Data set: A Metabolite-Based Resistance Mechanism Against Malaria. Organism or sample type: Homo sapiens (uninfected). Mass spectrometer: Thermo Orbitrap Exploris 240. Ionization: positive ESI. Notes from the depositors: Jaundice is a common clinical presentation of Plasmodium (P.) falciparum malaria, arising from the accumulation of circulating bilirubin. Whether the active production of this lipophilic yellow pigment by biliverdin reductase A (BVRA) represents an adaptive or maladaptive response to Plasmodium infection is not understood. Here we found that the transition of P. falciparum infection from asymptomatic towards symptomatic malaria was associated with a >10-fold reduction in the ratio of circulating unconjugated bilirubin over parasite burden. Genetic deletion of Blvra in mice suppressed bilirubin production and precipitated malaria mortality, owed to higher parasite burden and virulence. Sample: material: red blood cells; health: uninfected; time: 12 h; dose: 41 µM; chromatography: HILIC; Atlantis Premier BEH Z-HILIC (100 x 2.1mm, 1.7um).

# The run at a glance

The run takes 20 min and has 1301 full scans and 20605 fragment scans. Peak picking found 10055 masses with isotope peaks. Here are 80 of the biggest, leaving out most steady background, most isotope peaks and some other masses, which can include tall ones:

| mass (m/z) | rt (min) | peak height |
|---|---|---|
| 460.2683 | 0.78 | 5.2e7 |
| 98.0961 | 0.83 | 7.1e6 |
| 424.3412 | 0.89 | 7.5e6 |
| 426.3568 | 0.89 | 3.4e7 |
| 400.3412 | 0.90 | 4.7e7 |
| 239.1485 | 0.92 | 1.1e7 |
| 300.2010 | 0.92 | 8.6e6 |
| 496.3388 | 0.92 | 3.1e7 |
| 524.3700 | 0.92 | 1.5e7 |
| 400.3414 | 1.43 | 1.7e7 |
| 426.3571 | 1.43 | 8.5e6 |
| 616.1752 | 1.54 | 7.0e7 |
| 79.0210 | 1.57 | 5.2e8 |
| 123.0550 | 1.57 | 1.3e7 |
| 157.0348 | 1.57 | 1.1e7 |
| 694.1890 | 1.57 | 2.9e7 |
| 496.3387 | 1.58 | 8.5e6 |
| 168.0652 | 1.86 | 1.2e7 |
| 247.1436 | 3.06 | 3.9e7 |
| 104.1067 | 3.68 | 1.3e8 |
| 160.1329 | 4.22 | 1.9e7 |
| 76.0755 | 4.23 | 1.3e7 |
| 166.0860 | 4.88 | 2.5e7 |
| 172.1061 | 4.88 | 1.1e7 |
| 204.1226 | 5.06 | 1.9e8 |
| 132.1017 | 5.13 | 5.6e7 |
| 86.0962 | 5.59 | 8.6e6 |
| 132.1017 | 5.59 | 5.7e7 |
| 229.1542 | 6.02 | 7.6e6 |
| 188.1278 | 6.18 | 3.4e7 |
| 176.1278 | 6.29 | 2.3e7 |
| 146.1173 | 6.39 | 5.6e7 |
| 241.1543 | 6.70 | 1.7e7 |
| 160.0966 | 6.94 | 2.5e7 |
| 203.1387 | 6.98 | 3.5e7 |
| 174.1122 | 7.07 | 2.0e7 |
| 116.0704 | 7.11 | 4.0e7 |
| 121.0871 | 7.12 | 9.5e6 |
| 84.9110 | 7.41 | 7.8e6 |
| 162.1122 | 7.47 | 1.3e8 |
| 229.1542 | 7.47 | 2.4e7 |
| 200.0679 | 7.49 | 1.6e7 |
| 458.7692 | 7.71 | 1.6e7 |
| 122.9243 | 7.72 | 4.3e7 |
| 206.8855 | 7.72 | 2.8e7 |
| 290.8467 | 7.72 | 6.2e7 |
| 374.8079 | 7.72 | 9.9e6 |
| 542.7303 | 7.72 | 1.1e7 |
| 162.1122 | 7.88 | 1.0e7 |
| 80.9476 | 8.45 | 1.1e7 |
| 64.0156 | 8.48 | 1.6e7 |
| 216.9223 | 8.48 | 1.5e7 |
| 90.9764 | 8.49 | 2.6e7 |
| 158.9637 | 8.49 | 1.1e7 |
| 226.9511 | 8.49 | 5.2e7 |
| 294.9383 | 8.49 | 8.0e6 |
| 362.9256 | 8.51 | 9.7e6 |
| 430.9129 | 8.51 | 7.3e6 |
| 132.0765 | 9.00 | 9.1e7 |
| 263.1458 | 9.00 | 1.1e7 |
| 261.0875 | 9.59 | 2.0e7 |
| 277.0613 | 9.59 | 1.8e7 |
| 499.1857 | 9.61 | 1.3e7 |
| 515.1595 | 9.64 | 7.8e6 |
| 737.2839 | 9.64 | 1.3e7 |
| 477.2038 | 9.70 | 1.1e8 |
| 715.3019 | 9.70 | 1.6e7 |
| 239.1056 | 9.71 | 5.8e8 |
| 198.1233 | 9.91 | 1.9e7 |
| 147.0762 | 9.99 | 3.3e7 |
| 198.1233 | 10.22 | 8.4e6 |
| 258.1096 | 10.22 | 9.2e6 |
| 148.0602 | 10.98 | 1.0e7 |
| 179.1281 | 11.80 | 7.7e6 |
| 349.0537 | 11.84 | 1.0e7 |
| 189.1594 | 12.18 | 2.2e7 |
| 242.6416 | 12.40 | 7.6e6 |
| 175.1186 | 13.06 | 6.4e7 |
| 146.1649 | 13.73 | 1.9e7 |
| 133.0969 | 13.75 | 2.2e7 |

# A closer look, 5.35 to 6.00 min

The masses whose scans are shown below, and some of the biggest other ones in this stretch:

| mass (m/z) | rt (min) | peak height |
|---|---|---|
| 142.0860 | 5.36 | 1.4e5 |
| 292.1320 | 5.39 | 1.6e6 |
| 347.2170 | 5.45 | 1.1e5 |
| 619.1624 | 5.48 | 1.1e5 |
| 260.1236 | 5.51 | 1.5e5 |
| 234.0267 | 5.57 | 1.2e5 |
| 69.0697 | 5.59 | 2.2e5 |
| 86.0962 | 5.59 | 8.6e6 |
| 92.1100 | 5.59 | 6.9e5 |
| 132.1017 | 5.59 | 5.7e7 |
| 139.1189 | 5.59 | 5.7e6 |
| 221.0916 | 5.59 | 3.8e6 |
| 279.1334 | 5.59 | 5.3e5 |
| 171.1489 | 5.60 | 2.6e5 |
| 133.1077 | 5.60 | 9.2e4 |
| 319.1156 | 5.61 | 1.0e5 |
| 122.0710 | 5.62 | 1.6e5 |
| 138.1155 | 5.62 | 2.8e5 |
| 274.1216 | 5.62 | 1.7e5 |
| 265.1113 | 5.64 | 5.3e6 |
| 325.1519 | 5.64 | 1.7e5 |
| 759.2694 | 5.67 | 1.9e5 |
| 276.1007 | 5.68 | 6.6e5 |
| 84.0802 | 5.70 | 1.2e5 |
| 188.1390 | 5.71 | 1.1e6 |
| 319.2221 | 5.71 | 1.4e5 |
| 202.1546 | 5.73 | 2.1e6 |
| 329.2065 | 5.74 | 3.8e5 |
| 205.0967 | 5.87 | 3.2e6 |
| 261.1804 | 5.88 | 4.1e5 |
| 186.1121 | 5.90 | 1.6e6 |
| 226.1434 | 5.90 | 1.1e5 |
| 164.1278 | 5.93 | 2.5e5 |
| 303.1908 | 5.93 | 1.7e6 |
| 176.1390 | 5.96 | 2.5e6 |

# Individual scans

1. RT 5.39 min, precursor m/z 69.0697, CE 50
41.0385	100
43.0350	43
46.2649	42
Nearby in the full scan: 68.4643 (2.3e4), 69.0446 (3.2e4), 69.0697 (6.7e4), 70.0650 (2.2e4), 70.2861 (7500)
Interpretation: Best ion formula, uncertain: C5H9+. Possibly formed in the source. (p = 0.87).
Assigned peaks: m/z 41.0385 C3H5+

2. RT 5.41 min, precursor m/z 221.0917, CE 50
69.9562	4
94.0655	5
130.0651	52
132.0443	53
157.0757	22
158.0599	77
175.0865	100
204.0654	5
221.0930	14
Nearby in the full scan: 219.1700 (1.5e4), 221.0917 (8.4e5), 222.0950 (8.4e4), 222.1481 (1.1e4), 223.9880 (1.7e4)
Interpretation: [M+H]+ of C11H12N2O3; best candidate, uncertain: Oxindolylalanine, NC(CC1C(=O)Nc2ccccc21)C(=O)O. (p = 0.64). Likely class: Indoles and derivatives.
Assigned peaks: m/z 221.0930 C11H13N2O3+ (precursor) | m/z 204.0654 C11H10NO3+ | m/z 175.0865 C10H11N2O+ | m/z 158.0599 C10H8NO+ | m/z 157.0757 C10H9N2+ | m/z 132.0443 C8H6NO+ | m/z 130.0651 C9H8N+ | m/z 94.0655 C6H8N+
Chance of each structure for C11H12N2O3 [M+H]+: Oxindolylalanine, NC(CC1C(=O)Nc2ccccc21)C(=O)O 0.64 | O=C(O)C1CC2c3ccccc3NOC2N1 0.04 | 2-(3-amino-2-oxo-3,4-dihydro-1H-quinolin-4-yl)acetic acid, NC1C(=O)Nc2ccccc2C1CC(=O)O 0.04 | O=C(O)C1CC2(O)c3ccccc3NC2N1 0.03 | something else 0.25

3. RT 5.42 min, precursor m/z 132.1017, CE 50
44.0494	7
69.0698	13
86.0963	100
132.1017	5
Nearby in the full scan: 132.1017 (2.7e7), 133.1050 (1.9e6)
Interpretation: Likely Leucine, CC(C)CC(N)C(=O)O or a close isomer (C6H13NO2, [M+H]+). (p = 0.79). Likely class: Carboxylic acids and derivatives.
Assigned peaks: m/z 132.1017 C6H14NO2+ (precursor) | m/z 86.0963 C5H12N+ | m/z 69.0698 C5H9+ | m/z 44.0494 C2H6N+
Chance of each structure for C6H13NO2 [M+H]+: Leucine, CC(C)CC(N)C(=O)O 0.41 | something else 0.59

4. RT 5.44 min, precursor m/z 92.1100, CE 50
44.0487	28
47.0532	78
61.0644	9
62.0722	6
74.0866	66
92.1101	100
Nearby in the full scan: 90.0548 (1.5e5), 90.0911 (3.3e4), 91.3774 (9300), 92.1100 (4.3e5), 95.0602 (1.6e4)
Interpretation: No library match. No confident formula. Mass differences fit C2H7N to 47.0532.

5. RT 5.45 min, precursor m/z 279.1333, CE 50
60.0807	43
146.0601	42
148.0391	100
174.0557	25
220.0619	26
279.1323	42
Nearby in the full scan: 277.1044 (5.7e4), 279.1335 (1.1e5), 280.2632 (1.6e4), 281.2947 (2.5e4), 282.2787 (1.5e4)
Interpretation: Best ion formula, uncertain: C14H19N2O4+. (p = 0.83).
Assigned peaks: m/z 279.1323 C14H19N2O4+ (precursor) | m/z 174.0557 C10H8NO2+ | m/z 148.0391 C8H6NO2+ | m/z 146.0601 C9H8NO+ | m/z 60.0807 C3H10N+

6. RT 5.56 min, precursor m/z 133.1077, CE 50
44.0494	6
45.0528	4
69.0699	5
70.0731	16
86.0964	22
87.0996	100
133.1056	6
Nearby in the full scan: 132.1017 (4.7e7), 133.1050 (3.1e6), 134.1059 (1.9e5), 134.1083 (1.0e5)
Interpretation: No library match. No confident formula. Small ions: 86.0964 C5H12N+, 44.0494 C2H6N+.

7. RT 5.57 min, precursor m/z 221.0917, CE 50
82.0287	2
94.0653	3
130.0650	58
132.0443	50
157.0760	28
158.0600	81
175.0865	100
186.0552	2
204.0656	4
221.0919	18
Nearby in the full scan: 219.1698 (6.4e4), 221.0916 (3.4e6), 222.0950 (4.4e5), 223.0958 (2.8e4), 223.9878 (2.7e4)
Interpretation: [M+H]+ of C11H12N2O3; best candidate, uncertain: Oxindolylalanine, NC(CC1C(=O)Nc2ccccc21)C(=O)O. (p = 0.64). Likely class: Indoles and derivatives.
Assigned peaks: m/z 221.0919 C11H13N2O3+ (precursor) | m/z 204.0656 C11H10NO3+ | m/z 175.0865 C10H11N2O+ | m/z 158.0600 C10H8NO+ | m/z 157.0760 C10H9N2+ | m/z 132.0443 C8H6NO+ | m/z 130.0650 C9H8N+
Chance of each structure for C11H12N2O3 [M+H]+: Oxindolylalanine, NC(CC1C(=O)Nc2ccccc21)C(=O)O 0.64 | O=C(O)C1CC2c3ccccc3NOC2N1 0.04 | 2-(3-amino-2-oxo-3,4-dihydro-1H-quinolin-4-yl)acetic acid, NC1C(=O)Nc2ccccc2C1CC(=O)O 0.04 | O=C(O)C1CC2(O)c3ccccc3NC2N1 0.03 | something else 0.25

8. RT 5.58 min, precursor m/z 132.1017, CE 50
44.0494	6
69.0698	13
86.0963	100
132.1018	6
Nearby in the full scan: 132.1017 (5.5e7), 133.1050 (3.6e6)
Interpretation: Likely Leucine, CC(C)CC(N)C(=O)O or a close isomer (C6H13NO2, [M+H]+). (p = 0.82).
Assigned peaks: m/z 132.1018 C6H14NO2+ (precursor) | m/z 86.0963 C5H12N+ | m/z 69.0698 C5H9+ | m/z 44.0494 C2H6N+

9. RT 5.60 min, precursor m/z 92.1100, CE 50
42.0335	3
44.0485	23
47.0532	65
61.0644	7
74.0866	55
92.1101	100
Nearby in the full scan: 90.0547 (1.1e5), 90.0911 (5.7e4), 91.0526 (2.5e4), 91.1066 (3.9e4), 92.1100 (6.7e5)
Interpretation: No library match. No confident formula. Mass differences fit C2H7N to 47.0532.

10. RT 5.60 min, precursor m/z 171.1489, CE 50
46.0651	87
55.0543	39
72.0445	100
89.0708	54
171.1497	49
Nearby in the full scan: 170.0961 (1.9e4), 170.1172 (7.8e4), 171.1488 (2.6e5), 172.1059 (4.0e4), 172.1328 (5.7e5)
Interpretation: Ion C9H19N2O+, likely [M+H]+ of C9H18N2O; structure open. (p = 0.99). Likely class: Organic carbonic acids and derivatives.
Assigned peaks: m/z 171.1497 C9H19N2O+ (precursor) | m/z 89.0708 C3H9N2O+ | m/z 72.0445 C3H6NO+ | m/z 55.0543 C4H7+ | m/z 46.0651 C2H8N+
Chance of each structure for C9H18N2O [M+H]+: 3-Cyclohexyl-1,1-dimethylurea, CN(C)C(=O)NC1CCCCC1 0.31 | something else 0.69

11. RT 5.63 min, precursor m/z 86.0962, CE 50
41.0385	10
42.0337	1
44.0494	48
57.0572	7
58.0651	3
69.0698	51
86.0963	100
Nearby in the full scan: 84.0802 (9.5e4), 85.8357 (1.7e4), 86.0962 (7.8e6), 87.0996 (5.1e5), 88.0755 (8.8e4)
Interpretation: This mass peaks at the same time as that of scan 3, which has this ion among its fragments, so it may be a piece formed before the scan. Going by this scan only: The ion is C5H12N+. Possibly formed in the source. (p = 1.00).
Assigned peaks: m/z 86.0963 C5H12N+ (precursor) | m/z 69.0698 C5H9+ | m/z 58.0651 C3H8N+ | m/z 44.0494 C2H6N+ | m/z 41.0385 C3H5+

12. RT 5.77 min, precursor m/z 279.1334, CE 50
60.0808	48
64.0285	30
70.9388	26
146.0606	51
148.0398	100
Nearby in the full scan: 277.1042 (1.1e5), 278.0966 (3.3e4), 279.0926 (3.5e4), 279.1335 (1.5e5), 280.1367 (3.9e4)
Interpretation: Best ion formula, uncertain: C14H19N2O4+. A better scan would help confirm this. (p = 0.82).
Assigned peaks: m/z 148.0398 C8H6NO2+ | m/z 146.0606 C9H8NO+ | m/z 60.0808 C3H10N+

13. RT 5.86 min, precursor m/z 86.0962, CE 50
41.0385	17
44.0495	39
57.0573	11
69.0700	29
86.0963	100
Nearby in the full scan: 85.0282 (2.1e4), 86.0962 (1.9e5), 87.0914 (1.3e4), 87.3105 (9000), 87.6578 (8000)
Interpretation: This mass peaks at the same time as that of scan 3, which has this ion among its fragments, so it may be a piece formed before the scan. From this scan alone: The ion is C5H12N+. Possibly formed in the source. (p = 1.00).
Assigned peaks: m/z 86.0963 C5H12N+ (precursor) | m/z 69.0700 C5H9+ | m/z 44.0495 C2H6N+ | m/z 41.0385 C3H5+

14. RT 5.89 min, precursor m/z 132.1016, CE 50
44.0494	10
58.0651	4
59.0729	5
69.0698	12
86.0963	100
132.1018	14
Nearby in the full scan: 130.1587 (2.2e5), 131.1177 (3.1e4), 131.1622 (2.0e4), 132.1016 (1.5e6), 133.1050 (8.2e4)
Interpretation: Formula C6H13NO2, ion [M+H]+. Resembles Leucine (CC(C)CC(N)C(=O)O) but not peak for peak; possibly an isomer. Could also be Isoleucine (CCC(C)C(N)C(=O)O). Class: Organic acids and derivatives > Carboxylic acids and derivatives.
Assigned peaks: m/z 132.1018 C6H14NO2+ (precursor) | m/z 86.0963 C5H12N+ | m/z 69.0698 C5H9+ | m/z 44.0494 C2H6N+

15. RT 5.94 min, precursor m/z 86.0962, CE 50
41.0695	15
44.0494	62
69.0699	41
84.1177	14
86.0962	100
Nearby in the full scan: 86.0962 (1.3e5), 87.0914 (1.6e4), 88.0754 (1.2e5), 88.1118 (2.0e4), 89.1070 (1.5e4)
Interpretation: This mass peaks at the same time as that of scan 3, whose fragments include this mass, so it may be a piece broken off in the ion source. Without that clue: The ion is C5H12N+. Possibly formed in the source. (p = 1.00).
Assigned peaks: m/z 86.0962 C5H12N+ (precursor) | m/z 69.0699 C5H9+ | m/z 44.0494 C2H6N+

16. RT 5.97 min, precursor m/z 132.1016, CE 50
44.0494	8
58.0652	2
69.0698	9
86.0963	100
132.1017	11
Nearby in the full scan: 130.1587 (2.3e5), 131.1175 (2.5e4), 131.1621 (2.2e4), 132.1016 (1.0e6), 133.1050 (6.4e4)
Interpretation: [M+H]+ of C6H13NO2. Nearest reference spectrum Leucine, CC(C)CC(N)C(=O)O; the fit is partial, so an isomer is as likely. Ambiguous: Norleucine (CCCCC(N)C(=O)O) fits too. (Organic acids and derivatives / Carboxylic acids and derivatives).
Assigned peaks: m/z 132.1017 C6H14NO2+ (precursor) | m/z 86.0963 C5H12N+ | m/z 69.0698 C5H9+ | m/z 44.0494 C2H6N+

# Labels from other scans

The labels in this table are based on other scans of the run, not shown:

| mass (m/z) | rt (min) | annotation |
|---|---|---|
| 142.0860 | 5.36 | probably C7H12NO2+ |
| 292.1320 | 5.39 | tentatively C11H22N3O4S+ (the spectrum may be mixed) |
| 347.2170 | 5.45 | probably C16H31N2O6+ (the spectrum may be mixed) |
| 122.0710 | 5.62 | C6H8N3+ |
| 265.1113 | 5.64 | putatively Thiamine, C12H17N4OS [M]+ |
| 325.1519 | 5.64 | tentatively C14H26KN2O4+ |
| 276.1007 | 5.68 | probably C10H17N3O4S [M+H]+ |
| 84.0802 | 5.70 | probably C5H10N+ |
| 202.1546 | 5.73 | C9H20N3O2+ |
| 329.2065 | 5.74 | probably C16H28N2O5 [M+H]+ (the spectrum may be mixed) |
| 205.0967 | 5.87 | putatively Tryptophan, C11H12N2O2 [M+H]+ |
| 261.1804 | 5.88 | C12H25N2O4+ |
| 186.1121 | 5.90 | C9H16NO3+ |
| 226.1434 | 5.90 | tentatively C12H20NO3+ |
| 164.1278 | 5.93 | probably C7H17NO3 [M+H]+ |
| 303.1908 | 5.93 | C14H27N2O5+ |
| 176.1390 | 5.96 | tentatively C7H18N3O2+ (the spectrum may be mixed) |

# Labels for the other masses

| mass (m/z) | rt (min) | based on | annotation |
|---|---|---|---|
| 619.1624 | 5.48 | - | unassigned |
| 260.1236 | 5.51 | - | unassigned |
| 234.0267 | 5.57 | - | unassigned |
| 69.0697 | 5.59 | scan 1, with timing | C5H9+, probably an in-source fragment of the molecule that gives 132.1017 (likely Leucine or an isomer) |
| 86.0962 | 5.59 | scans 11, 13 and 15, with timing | C5H12N+, probably an in-source fragment of the molecule that gives 132.1017 (likely Leucine or an isomer) |
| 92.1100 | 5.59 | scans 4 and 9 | unassigned |
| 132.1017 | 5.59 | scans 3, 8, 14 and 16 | likely Leucine or an isomer, C6H13NO2 [M+H]+ |
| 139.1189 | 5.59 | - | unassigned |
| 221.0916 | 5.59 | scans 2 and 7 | tentatively Oxindolylalanine, C11H12N2O3 [M+H]+ |
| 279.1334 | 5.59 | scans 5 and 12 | tentatively C14H19N2O4+ |
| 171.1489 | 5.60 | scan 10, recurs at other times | probably C9H18N2O [M+H]+ (perhaps background, or a peak's tail) |
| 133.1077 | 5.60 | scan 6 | unassigned |
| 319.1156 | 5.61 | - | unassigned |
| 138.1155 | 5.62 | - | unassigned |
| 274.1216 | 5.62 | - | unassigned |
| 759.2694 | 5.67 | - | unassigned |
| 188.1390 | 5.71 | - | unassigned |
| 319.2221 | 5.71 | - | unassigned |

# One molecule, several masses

- At 5.59 min, 3 masses probably come from one molecule, likely Leucine or an isomer (C6H13NO2): 132.1017 [M+H]+, 69.0697 fragment and 86.0962 fragment.